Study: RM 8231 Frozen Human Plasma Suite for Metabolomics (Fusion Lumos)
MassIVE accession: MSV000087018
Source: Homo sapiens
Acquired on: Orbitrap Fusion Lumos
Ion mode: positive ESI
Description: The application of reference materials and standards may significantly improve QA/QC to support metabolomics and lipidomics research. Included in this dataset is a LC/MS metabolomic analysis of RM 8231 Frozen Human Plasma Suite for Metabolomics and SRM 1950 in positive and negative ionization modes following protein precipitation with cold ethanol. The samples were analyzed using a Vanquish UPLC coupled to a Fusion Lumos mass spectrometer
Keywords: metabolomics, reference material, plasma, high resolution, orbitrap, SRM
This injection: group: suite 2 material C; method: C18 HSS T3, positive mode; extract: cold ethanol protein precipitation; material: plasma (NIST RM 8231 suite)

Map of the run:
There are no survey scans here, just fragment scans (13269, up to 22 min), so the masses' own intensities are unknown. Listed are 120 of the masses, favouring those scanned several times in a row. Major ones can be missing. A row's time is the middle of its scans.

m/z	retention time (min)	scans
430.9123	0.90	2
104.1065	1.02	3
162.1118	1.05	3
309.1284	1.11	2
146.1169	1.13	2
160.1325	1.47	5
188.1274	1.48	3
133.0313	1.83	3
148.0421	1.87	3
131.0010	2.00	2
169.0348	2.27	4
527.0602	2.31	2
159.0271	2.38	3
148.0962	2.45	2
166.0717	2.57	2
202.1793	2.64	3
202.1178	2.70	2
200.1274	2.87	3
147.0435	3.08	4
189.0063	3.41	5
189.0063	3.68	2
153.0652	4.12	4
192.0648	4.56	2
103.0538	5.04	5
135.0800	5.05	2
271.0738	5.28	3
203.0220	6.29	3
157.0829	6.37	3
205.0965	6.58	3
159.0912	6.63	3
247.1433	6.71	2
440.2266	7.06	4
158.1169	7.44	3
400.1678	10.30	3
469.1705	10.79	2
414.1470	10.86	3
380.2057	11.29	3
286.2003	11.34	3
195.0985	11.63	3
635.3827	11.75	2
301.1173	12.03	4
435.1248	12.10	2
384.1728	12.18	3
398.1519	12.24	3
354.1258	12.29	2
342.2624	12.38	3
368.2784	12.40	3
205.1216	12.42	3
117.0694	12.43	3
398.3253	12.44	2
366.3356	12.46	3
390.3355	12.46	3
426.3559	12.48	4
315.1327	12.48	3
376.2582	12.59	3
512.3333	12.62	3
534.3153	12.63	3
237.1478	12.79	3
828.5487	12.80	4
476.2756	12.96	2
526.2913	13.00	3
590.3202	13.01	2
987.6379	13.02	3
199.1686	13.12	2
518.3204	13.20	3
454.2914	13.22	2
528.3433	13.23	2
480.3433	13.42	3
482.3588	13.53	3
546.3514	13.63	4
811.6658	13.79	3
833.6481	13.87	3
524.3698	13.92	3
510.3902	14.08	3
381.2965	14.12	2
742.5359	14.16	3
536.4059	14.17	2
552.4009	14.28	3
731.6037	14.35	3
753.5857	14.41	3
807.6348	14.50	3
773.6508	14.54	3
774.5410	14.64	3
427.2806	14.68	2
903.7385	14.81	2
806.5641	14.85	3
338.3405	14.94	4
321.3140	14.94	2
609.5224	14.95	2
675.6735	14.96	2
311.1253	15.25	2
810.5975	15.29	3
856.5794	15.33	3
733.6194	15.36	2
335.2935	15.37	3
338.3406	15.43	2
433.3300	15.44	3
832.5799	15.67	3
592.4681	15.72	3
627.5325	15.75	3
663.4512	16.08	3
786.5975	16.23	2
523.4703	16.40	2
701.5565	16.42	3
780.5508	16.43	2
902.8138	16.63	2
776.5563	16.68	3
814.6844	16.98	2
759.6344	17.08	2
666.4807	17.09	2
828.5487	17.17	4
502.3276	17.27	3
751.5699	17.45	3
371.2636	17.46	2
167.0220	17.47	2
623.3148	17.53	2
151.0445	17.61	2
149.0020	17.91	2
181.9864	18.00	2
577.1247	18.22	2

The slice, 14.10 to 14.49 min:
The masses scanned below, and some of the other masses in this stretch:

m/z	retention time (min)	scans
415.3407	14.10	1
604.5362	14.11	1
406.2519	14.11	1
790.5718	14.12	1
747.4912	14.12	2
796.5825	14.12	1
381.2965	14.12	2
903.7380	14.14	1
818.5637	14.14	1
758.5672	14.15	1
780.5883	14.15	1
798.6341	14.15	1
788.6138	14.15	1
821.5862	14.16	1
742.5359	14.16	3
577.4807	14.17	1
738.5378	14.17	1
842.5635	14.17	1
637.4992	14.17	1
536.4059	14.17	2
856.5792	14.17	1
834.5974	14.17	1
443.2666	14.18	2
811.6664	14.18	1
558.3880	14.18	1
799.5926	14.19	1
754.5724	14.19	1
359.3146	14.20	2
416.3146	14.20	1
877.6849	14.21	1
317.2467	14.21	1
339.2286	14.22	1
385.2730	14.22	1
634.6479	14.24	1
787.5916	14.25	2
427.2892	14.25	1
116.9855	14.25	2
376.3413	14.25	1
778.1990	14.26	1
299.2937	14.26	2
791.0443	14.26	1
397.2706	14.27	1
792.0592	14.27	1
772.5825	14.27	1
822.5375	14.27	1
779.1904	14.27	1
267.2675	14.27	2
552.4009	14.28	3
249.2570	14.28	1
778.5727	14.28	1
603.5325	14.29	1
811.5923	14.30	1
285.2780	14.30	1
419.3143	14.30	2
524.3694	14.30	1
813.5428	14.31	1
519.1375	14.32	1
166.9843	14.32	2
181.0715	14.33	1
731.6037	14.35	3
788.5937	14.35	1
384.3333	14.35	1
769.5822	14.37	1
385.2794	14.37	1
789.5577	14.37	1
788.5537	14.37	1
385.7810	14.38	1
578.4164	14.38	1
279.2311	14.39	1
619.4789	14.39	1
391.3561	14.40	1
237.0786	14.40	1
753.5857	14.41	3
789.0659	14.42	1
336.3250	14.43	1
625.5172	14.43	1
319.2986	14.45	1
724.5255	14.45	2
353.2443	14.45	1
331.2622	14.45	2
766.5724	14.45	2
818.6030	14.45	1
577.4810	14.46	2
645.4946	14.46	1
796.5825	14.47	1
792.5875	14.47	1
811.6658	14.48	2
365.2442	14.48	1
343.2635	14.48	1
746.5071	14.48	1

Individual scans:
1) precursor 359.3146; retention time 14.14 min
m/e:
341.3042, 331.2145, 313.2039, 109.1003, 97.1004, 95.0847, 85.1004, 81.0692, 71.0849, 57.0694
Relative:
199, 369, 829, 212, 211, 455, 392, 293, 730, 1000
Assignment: Probably MG 18:0, C21H42O4, as [M+H]+.
Peaks:
109.1003 C8H13+
97.1004 C7H13+
95.0847 C7H11+
85.1004 C6H13+
81.0692 C6H9+
71.0849 C5H11+
57.0694 C4H9+

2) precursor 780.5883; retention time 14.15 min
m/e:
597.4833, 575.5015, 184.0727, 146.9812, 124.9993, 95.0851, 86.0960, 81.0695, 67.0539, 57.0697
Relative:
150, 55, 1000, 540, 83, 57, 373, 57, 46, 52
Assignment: C45H83NO7P+; most likely C45H82NO7P as [M+H]+. No structure assigned. Likely class: Glycerophospholipids.
Peaks:
597.4833 C39H65O4+
184.0727 C5H15NO4P+
124.9993 C2H6O4P+
95.0851 C7H11+
86.0960 C5H12N+
81.0695 C6H9+
67.0539 C5H7+
57.0697 C4H9+

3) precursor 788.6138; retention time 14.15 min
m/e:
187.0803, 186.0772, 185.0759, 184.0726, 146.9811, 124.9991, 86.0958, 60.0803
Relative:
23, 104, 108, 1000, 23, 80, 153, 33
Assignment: Lipid PC 36:1 (C44H86NO8P, [M+H]+); chains and positions are not fixed.
Peaks:
184.0726 C5H15NO4P+
124.9991 C2H6O4P+
86.0958 C5H12N+

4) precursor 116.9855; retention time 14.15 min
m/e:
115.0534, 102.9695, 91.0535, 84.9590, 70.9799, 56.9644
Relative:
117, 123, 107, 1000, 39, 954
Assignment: Likely inorganic or metal-containing ion.

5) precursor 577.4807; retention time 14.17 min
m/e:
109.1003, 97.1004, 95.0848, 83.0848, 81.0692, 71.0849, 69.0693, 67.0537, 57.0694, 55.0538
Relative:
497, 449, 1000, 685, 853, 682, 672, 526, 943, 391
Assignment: The ion is C36H65O5+. Likely class: Glycerolipids.
Peaks:
109.1003 C8H13+
97.1004 C7H13+
95.0848 C7H11+
83.0848 C6H11+
81.0692 C6H9+
71.0849 C5H11+
69.0693 C5H9+
67.0537 C5H7+
57.0694 C4H9+
55.0538 C4H7+

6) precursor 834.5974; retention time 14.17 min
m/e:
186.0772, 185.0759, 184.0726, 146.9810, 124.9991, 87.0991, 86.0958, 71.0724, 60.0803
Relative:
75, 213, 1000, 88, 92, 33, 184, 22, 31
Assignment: Lipid PC 40:6 (C48H84NO8P, [M+H]+); chains and positions are not fixed.
Peaks:
184.0726 C5H15NO4P+
124.9991 C2H6O4P+
86.0958 C5H12N+

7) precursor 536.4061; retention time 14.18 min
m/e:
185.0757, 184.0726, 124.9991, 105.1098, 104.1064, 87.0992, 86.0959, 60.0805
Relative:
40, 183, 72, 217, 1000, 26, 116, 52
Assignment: Probably LPC O-20:1, C28H58NO6P, as [M+H]+.
Peaks:
184.0726 C5H15NO4P+
124.9991 C2H6O4P+
104.1064 C5H14NO+
86.0959 C5H12N+
60.0805 C3H10N+

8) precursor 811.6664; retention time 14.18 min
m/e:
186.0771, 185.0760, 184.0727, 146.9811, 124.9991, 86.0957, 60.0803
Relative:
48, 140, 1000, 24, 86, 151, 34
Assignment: Probably SM 42:3;O2, C47H91N2O6P, as [M+H]+.
Peaks:
184.0727 C5H15NO4P+
124.9991 C2H6O4P+
86.0957 C5H12N+

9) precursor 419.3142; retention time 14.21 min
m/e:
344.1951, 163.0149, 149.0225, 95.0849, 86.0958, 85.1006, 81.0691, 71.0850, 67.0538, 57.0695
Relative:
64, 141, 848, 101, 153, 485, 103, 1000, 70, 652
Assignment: Small ions: 95.0849 C7H11+, 86.0958 C5H12N+, 85.1006 C6H13+, 81.0691 C6H9+, 71.0850 C5H11+, 67.0538 C5H7+, 57.0695 C4H9+.

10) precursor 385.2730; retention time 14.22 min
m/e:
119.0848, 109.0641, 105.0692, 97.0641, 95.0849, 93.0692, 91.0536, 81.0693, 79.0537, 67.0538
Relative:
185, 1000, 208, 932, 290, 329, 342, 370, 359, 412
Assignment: C25H37O3+; most likely C25H36O3 as [M+H]+. No structure assigned. Likely class: Steroids and steroid derivatives.
Chance of each structure:
Oxprenoate, CCCC1CC2=CC(=O)CCC2(C)C2CCC3(C)C(CCC3(O)CCC(=O)O)C12 as [M+H-H2O]+ 0.18
CC12CCC(=O)C=C1CCC1C2CCC2(C)C(OC(=O)C3CCCC3)CCC12 as [M+H]+ 0.05
not listed 0.77
Peaks:
119.0848 C9H11+
109.0641 C7H9O+
105.0692 C8H9+
97.0641 C6H9O+
95.0849 C7H11+
93.0692 C7H9+
91.0536 C7H7+
81.0693 C6H9+
79.0537 C6H7+
67.0538 C5H7+

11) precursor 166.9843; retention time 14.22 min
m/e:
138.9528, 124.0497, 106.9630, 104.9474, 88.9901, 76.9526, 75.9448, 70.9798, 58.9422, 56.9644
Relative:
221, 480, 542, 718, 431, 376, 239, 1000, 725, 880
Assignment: Likely inorganic or metal-containing ion.

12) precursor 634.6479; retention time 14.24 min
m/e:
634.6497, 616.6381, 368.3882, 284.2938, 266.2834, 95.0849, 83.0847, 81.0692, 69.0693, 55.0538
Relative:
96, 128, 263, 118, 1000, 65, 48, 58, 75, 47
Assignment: The ion is C42H84NO2+.

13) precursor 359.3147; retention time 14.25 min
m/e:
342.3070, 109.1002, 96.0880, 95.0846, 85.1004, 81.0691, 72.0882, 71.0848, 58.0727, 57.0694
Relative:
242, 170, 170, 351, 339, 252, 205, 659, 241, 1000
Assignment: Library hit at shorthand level: MG 18:0 | C21H42O4 | [M+H]+.
Peaks:
109.1002 C8H13+
95.0846 C7H11+
85.1004 C6H13+
81.0691 C6H9+
71.0848 C5H11+
57.0694 C4H9+

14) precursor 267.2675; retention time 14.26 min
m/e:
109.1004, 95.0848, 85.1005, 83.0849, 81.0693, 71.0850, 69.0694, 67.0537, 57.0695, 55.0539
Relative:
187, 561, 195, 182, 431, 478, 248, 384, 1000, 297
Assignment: The ion is C18H35O+. Likely class: Fatty Acyls.
Peaks:
109.1004 C8H13+
95.0848 C7H11+
85.1005 C6H13+
83.0849 C6H11+
81.0693 C6H9+
71.0850 C5H11+
69.0694 C5H9+
67.0537 C5H7+
57.0695 C4H9+
55.0539 C4H7+

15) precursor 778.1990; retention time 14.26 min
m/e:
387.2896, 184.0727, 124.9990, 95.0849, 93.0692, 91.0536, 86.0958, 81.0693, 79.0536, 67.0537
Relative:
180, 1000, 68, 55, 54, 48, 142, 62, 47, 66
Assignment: Small ions: 95.0849 C7H11+, 93.0692 C7H9+, 86.0958 C5H12N+, 81.0693 C6H9+, 67.0537 C5H7+.

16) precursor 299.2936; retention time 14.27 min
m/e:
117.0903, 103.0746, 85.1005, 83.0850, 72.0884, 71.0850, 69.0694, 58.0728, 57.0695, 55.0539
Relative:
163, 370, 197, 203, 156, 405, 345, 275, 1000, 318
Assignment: C19H39O2+; most likely C19H38O2 as [M+H]+. No structure assigned.
Peaks:
117.0903 C6H13O2+
103.0746 C5H11O2+
85.1005 C6H13+
83.0850 C6H11+
71.0850 C5H11+
69.0694 C5H9+
57.0695 C4H9+
55.0539 C4H7+

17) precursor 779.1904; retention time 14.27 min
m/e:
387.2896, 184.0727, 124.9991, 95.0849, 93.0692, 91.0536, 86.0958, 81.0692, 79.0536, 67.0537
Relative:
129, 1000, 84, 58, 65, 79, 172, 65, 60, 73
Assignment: Small ions: 95.0849 C7H11+, 93.0692 C7H9+, 91.0536 C7H7+, 86.0958 C5H12N+, 81.0692 C6H9+, 79.0536 C6H7+, 67.0537 C5H7+.

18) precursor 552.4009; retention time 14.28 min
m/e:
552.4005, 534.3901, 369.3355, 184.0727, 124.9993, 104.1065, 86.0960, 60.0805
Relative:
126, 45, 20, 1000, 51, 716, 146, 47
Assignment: LPC 20:0, C28H58NO7P, [M+H]+; lysophosphatidylcholine by its class-specific fragments.
Peaks:
552.4005 C28H59NO7P+ (precursor)
184.0727 C5H15NO4P+
124.9993 C2H6O4P+
104.1065 C5H14NO+
86.0960 C5H12N+
60.0805 C3H10N+

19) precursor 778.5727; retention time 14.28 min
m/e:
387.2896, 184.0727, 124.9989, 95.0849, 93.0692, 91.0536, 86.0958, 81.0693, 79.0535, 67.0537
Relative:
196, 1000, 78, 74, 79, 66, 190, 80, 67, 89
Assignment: Ion formula probably C45H81NO7P+. Likely class: Glycerophospholipids. A better scan would help confirm this.
Peaks:
387.2896 C28H37N+•
184.0727 C5H15NO4P+
124.9989 C2H6O4P+
95.0849 C7H11+
93.0692 C7H9+
91.0536 C7H7+
86.0958 C5H12N+
81.0693 C6H9+
79.0535 C6H7+
67.0537 C5H7+

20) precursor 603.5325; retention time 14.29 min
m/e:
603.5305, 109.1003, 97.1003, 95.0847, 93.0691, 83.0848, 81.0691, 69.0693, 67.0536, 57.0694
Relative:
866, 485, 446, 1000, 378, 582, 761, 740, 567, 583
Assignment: Level 4: C39H70O4 | [M+H]+.
Peaks:
603.5305 C39H71O4+ (precursor)
109.1003 C8H13+
97.1003 C7H13+
95.0847 C7H11+
93.0691 C7H9+
83.0848 C6H11+
81.0691 C6H9+
69.0693 C5H9+
67.0536 C5H7+
57.0694 C4H9+

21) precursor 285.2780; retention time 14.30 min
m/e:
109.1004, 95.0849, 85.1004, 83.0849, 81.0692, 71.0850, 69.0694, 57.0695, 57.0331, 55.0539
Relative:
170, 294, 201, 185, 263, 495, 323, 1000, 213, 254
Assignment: [M+H]+ of C18H36O2; probably stearic acid, CCCCCCCCCCCCCCCCCC(=O)O or a near isomer. Likely class: Fatty Acyls.
Chance of each structure for C18H36O2 [M+H]+:
stearic acid, CCCCCCCCCCCCCCCCCC(=O)O 0.29
ethyl hexadecanoate, CCCCCCCCCCCCCCCC(=O)OCC 0.06
not listed 0.65
Peaks:
109.1004 C8H13+
95.0849 C7H11+
85.1004 C6H13+
83.0849 C6H11+
81.0692 C6H9+
71.0850 C5H11+
69.0694 C5H9+
57.0695 C4H9+
57.0331 C3H5O+
55.0539 C4H7+

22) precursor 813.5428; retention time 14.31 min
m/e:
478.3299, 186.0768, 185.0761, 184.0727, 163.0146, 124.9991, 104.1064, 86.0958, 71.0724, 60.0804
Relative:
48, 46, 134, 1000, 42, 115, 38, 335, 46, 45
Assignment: The ion is C44H79NO10P+. What was isolated is the M+1 isotope of that ion.

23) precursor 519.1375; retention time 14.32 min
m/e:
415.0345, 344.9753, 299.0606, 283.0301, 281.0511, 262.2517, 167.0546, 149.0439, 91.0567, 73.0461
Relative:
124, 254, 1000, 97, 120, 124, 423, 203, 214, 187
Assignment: Small ions: 149.0439 C5H9O5+.

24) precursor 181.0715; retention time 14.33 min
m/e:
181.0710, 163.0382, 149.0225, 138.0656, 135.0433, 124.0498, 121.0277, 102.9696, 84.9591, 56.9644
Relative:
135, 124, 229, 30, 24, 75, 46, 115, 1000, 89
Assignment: Ion formula probably C7H9N4O2+. A better scan would help confirm this. Some main peaks are unassigned, so the spectrum may be mixed.

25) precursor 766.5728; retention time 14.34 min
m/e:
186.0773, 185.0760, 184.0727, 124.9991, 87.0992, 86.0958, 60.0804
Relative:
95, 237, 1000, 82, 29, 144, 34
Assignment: [M+H]+ of PC O-36:5, C44H80NO7P (rule-based lipid annotation).
Peaks:
184.0727 C5H15NO4P+
124.9991 C2H6O4P+
86.0958 C5H12N+

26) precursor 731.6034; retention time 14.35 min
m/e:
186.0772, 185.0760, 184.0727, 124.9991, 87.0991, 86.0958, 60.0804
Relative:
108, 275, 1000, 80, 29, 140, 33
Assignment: Level 3: SM 36:1;O2 | C41H83N2O6P | [M+H]+.
Peaks:
184.0727 C5H15NO4P+
124.9991 C2H6O4P+
86.0958 C5H12N+

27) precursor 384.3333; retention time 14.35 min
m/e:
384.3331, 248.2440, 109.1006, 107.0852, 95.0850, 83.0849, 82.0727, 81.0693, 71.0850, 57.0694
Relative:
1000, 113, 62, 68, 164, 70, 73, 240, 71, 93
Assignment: Small ions: 109.1006 C8H13+, 107.0852 C8H11+, 95.0850 C7H11+, 83.0849 C6H11+, 81.0693 C6H9+, 71.0850 C5H11+, 57.0694 C4H9+.

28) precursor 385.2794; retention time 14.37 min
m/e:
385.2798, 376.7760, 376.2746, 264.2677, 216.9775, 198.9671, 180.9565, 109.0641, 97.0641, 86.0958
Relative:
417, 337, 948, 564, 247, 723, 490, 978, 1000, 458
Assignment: Small ions: 109.0641 C7H9O+, 97.0641 C6H9O+, 86.0958 C5H12N+.

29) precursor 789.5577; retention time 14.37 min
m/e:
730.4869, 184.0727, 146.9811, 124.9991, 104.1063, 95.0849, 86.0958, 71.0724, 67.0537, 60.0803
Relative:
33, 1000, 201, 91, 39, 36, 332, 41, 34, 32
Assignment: Ion formula probably C44H80NNaO7P+. What was isolated is the M+1 isotope of that ion.

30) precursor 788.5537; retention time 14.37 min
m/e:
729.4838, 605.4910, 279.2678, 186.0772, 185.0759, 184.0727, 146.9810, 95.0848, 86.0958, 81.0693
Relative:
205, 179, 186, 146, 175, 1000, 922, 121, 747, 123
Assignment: Comes out with scan 25, and the two masses fit one molecule, C44H80NO7P, as [M+H]+ there and [M+Na]+ here. So this ion is probably C44H80NNaO7P+.
Peaks:
146.9810 C2H5NaO4P+
95.0848 C7H11+
86.0958 C5H12N+
81.0693 C6H9+

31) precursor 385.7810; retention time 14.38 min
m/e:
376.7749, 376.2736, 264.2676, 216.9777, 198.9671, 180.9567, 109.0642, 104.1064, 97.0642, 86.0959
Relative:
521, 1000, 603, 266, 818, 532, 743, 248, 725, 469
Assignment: Small ions: 109.0642 C7H9O+, 104.1064 C5H14NO+, 97.0642 C6H9O+, 86.0959 C5H12N+. Possible markers: 104.1064 (choline).

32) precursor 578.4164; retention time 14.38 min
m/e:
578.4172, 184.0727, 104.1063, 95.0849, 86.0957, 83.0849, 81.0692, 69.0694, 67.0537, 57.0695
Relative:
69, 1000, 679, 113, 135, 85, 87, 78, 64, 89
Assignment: [M+H]+ of LPC 22:1, C30H60NO7P (rule-based lipid annotation). The chain is known only by its carbons and double bonds.
Peaks:
578.4172 C30H61NO7P+ (precursor)
184.0727 C5H15NO4P+
104.1063 C5H14NO+
95.0849 C7H11+
86.0957 C5H12N+
83.0849 C6H11+
81.0692 C6H9+
69.0694 C5H9+
67.0537 C5H7+
57.0695 C4H9+

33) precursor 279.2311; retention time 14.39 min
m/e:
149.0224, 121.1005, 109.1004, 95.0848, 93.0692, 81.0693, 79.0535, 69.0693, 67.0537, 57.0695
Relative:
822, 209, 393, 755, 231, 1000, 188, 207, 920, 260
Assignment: Tentatively the lipid FA 18:2;O (C18H32O3, [M+H-H2O]+).
Peaks:
121.1005 C9H13+
109.1004 C8H13+
95.0848 C7H11+
93.0692 C7H9+
81.0693 C6H9+
79.0535 C6H7+
69.0693 C5H9+
67.0537 C5H7+
57.0695 C4H9+

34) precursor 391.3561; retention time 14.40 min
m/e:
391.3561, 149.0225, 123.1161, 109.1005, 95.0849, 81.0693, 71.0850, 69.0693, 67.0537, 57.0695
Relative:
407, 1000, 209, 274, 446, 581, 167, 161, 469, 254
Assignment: The ion is C26H47O2+.
Peaks:
391.3561 C26H47O2+ (precursor)
123.1161 C9H15+
109.1005 C8H13+
95.0849 C7H11+
81.0693 C6H9+
71.0850 C5H11+
69.0693 C5H9+
67.0537 C5H7+
57.0695 C4H9+

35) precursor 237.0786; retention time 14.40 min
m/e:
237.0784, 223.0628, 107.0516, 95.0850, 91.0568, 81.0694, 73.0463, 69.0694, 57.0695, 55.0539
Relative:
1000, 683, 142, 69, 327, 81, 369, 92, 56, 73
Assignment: Likely siloxane background ion.

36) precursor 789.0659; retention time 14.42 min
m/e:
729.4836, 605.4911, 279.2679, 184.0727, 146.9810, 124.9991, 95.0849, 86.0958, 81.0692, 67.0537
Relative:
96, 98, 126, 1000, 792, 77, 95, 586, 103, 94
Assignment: Small ions: 95.0849 C7H11+, 86.0958 C5H12N+, 81.0692 C6H9+, 67.0537 C5H7+.

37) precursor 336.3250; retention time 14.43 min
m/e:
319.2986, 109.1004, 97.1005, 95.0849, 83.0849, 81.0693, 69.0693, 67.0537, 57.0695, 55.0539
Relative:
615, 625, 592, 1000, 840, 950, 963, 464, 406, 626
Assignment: Tentatively the lipid FA 22:2 amide (C22H41NO, [M+H]+).
Peaks:
109.1004 C8H13+
97.1005 C7H13+
95.0849 C7H11+
83.0849 C6H11+
81.0693 C6H9+
69.0693 C5H9+
67.0537 C5H7+
57.0695 C4H9+
55.0539 C4H7+

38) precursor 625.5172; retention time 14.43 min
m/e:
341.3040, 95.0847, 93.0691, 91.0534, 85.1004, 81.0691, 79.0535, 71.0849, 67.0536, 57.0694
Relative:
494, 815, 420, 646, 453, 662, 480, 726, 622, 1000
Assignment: C41H69O4+; most likely C41H70O5 as [M+H-H2O]+. No structure assigned. Likely class: Glycerolipids.
Peaks:
95.0847 C7H11+
93.0691 C7H9+
91.0534 C7H7+
85.1004 C6H13+
81.0691 C6H9+
79.0535 C6H7+
71.0849 C5H11+
67.0536 C5H7+
57.0694 C4H9+

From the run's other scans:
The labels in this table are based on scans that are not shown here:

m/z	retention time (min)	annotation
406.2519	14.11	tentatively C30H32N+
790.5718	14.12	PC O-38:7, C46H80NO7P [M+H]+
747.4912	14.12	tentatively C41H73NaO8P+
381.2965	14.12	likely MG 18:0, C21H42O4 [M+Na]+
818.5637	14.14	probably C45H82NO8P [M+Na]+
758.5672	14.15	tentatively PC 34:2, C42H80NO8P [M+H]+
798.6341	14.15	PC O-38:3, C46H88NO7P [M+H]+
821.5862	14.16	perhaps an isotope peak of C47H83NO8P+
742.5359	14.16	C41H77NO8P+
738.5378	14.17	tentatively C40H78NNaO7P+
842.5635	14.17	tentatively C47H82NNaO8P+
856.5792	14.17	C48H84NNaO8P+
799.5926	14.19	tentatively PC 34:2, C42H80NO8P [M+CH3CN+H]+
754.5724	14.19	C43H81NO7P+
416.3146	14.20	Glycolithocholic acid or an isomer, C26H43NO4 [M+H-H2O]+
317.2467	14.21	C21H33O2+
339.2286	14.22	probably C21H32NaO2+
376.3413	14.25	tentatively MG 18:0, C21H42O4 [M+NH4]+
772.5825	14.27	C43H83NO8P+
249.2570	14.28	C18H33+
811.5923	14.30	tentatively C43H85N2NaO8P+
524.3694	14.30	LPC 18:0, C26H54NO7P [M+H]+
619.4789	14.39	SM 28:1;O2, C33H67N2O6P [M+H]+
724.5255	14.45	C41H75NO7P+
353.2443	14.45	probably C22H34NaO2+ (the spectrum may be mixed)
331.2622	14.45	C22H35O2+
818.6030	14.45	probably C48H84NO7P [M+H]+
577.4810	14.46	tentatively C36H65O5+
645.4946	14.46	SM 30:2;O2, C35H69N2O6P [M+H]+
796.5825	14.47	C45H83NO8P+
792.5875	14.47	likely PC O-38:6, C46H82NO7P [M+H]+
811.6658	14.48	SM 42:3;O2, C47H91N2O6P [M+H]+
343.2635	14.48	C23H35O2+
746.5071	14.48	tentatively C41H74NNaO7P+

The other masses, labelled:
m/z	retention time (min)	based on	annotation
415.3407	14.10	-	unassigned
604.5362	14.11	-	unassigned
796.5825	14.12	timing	probably [M+H]+ of the molecule that gives 818.5637 (C45H82NO8P)
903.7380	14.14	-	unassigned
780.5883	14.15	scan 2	probably C45H82NO7P [M+H]+
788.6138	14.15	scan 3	PC 36:1, C44H86NO8P [M+H]+
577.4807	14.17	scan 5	C36H65O5+
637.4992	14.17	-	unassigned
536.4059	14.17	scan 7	likely LPC O-20:1, C28H58NO6P [M+H]+
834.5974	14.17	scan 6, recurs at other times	PC 40:6, C48H84NO8P [M+H]+ (perhaps background, or a peak's tail)
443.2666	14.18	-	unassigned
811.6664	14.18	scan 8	likely SM 42:3;O2, C47H91N2O6P [M+H]+
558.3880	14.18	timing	probably [M+Na]+ of the molecule that gives 536.4059 (likely LPC O-20:1)
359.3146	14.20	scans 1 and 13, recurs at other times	likely MG 18:0, C21H42O4 [M+H]+ (perhaps background, or a peak's tail)
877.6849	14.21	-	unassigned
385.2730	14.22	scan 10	probably C25H36O3 [M+H]+
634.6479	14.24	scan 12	probably C42H84NO2+
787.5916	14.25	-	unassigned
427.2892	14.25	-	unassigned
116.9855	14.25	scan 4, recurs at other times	probably an inorganic or metal-containing ion (perhaps background, or a peak's tail)
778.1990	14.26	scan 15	unassigned
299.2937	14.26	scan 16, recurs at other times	probably C19H38O2 [M+H]+ (perhaps background, or a peak's tail)
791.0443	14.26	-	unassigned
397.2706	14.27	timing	probably [M+K]+ of the molecule that gives 376.3413 (tentatively MG 18:0)
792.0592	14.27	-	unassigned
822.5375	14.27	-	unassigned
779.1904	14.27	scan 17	unassigned
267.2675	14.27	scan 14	C18H35O+
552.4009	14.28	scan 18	LPC 20:0, C28H58NO7P [M+H]+
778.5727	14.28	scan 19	tentatively C45H81NO7P+
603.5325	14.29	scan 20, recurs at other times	probably C39H70O4 [M+H]+ (perhaps background, or a peak's tail)
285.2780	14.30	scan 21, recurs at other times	likely stearic acid or an isomer, C18H36O2 [M+H]+ (perhaps background, or a peak's tail)
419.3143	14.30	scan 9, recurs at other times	unassigned (perhaps background, or a peak's tail)
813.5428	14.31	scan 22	perhaps an isotope peak of C44H79NO10P+
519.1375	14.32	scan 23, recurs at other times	unassigned (perhaps background, or a peak's tail)
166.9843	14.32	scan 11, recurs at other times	probably an inorganic or metal-containing ion (perhaps background, or a peak's tail)
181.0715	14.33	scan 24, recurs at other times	tentatively C7H9N4O2+ (the spectrum may be mixed) (perhaps background, or a peak's tail)
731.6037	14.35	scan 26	SM 36:1;O2, C41H83N2O6P [M+H]+
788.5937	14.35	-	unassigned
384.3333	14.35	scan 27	unassigned
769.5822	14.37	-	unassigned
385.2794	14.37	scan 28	unassigned
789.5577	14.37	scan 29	perhaps an isotope peak of C44H80NNaO7P+
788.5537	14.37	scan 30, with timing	probably [M+Na]+ of the molecule that gives 766.5724 (PC O-36:5)
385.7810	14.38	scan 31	unassigned
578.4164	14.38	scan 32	LPC 22:1, C30H60NO7P [M+H]+
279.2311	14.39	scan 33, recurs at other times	tentatively FA 18:2;O, C18H32O3 [M+H-H2O]+ (perhaps background, or a peak's tail)
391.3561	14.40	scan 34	C26H47O2+
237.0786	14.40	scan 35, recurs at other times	probably a siloxane background ion (perhaps background, or a peak's tail)
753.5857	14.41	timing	probably [M+Na]+ of the molecule that gives 731.6037 (SM 36:1;O2)
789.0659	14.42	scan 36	unassigned
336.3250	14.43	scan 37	tentatively FA 22:2 amide, C22H41NO [M+H]+, usually a lab contaminant
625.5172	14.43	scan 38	probably C41H70O5 [M+H-H2O]+
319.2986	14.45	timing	probably [M+H-NH3]+ of the molecule that gives 336.3250 (tentatively FA 22:2 amide), usually a lab contaminant
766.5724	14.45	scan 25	PC O-36:5, C44H80NO7P [M+H]+
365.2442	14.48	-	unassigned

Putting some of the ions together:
- At 14.14 min, 2 masses probably come from one molecule, C45H82NO8P: 818.5637 [M+Na]+ and 796.5825 [M+H]+.
- At 14.17 min, 2 masses probably come from one molecule, likely LPC O-20:1 (C28H58NO6P): 536.4059 [M+H]+ and 558.3880 [M+Na]+.
- At 14.25 min, 2 masses probably come from one molecule, tentatively MG 18:0 (C21H42O4): 376.3413 [M+NH4]+ and 397.2706 [M+K]+.
- At 14.35 min, 2 masses probably come from one molecule, SM 36:1;O2 (C41H83N2O6P): 731.6037 [M+H]+ and 753.5857 [M+Na]+.
- At 14.43 min, 2 masses probably come from one molecule, tentatively FA 22:2 amide (C22H41NO), usually a lab contaminant: 336.3250 [M+H]+ and 319.2986 [M+H-NH3]+.
- At 14.45 min, 2 masses probably come from one molecule, PC O-36:5 (C44H80NO7P): 766.5724 [M+H]+ and 788.5537 [M+Na]+.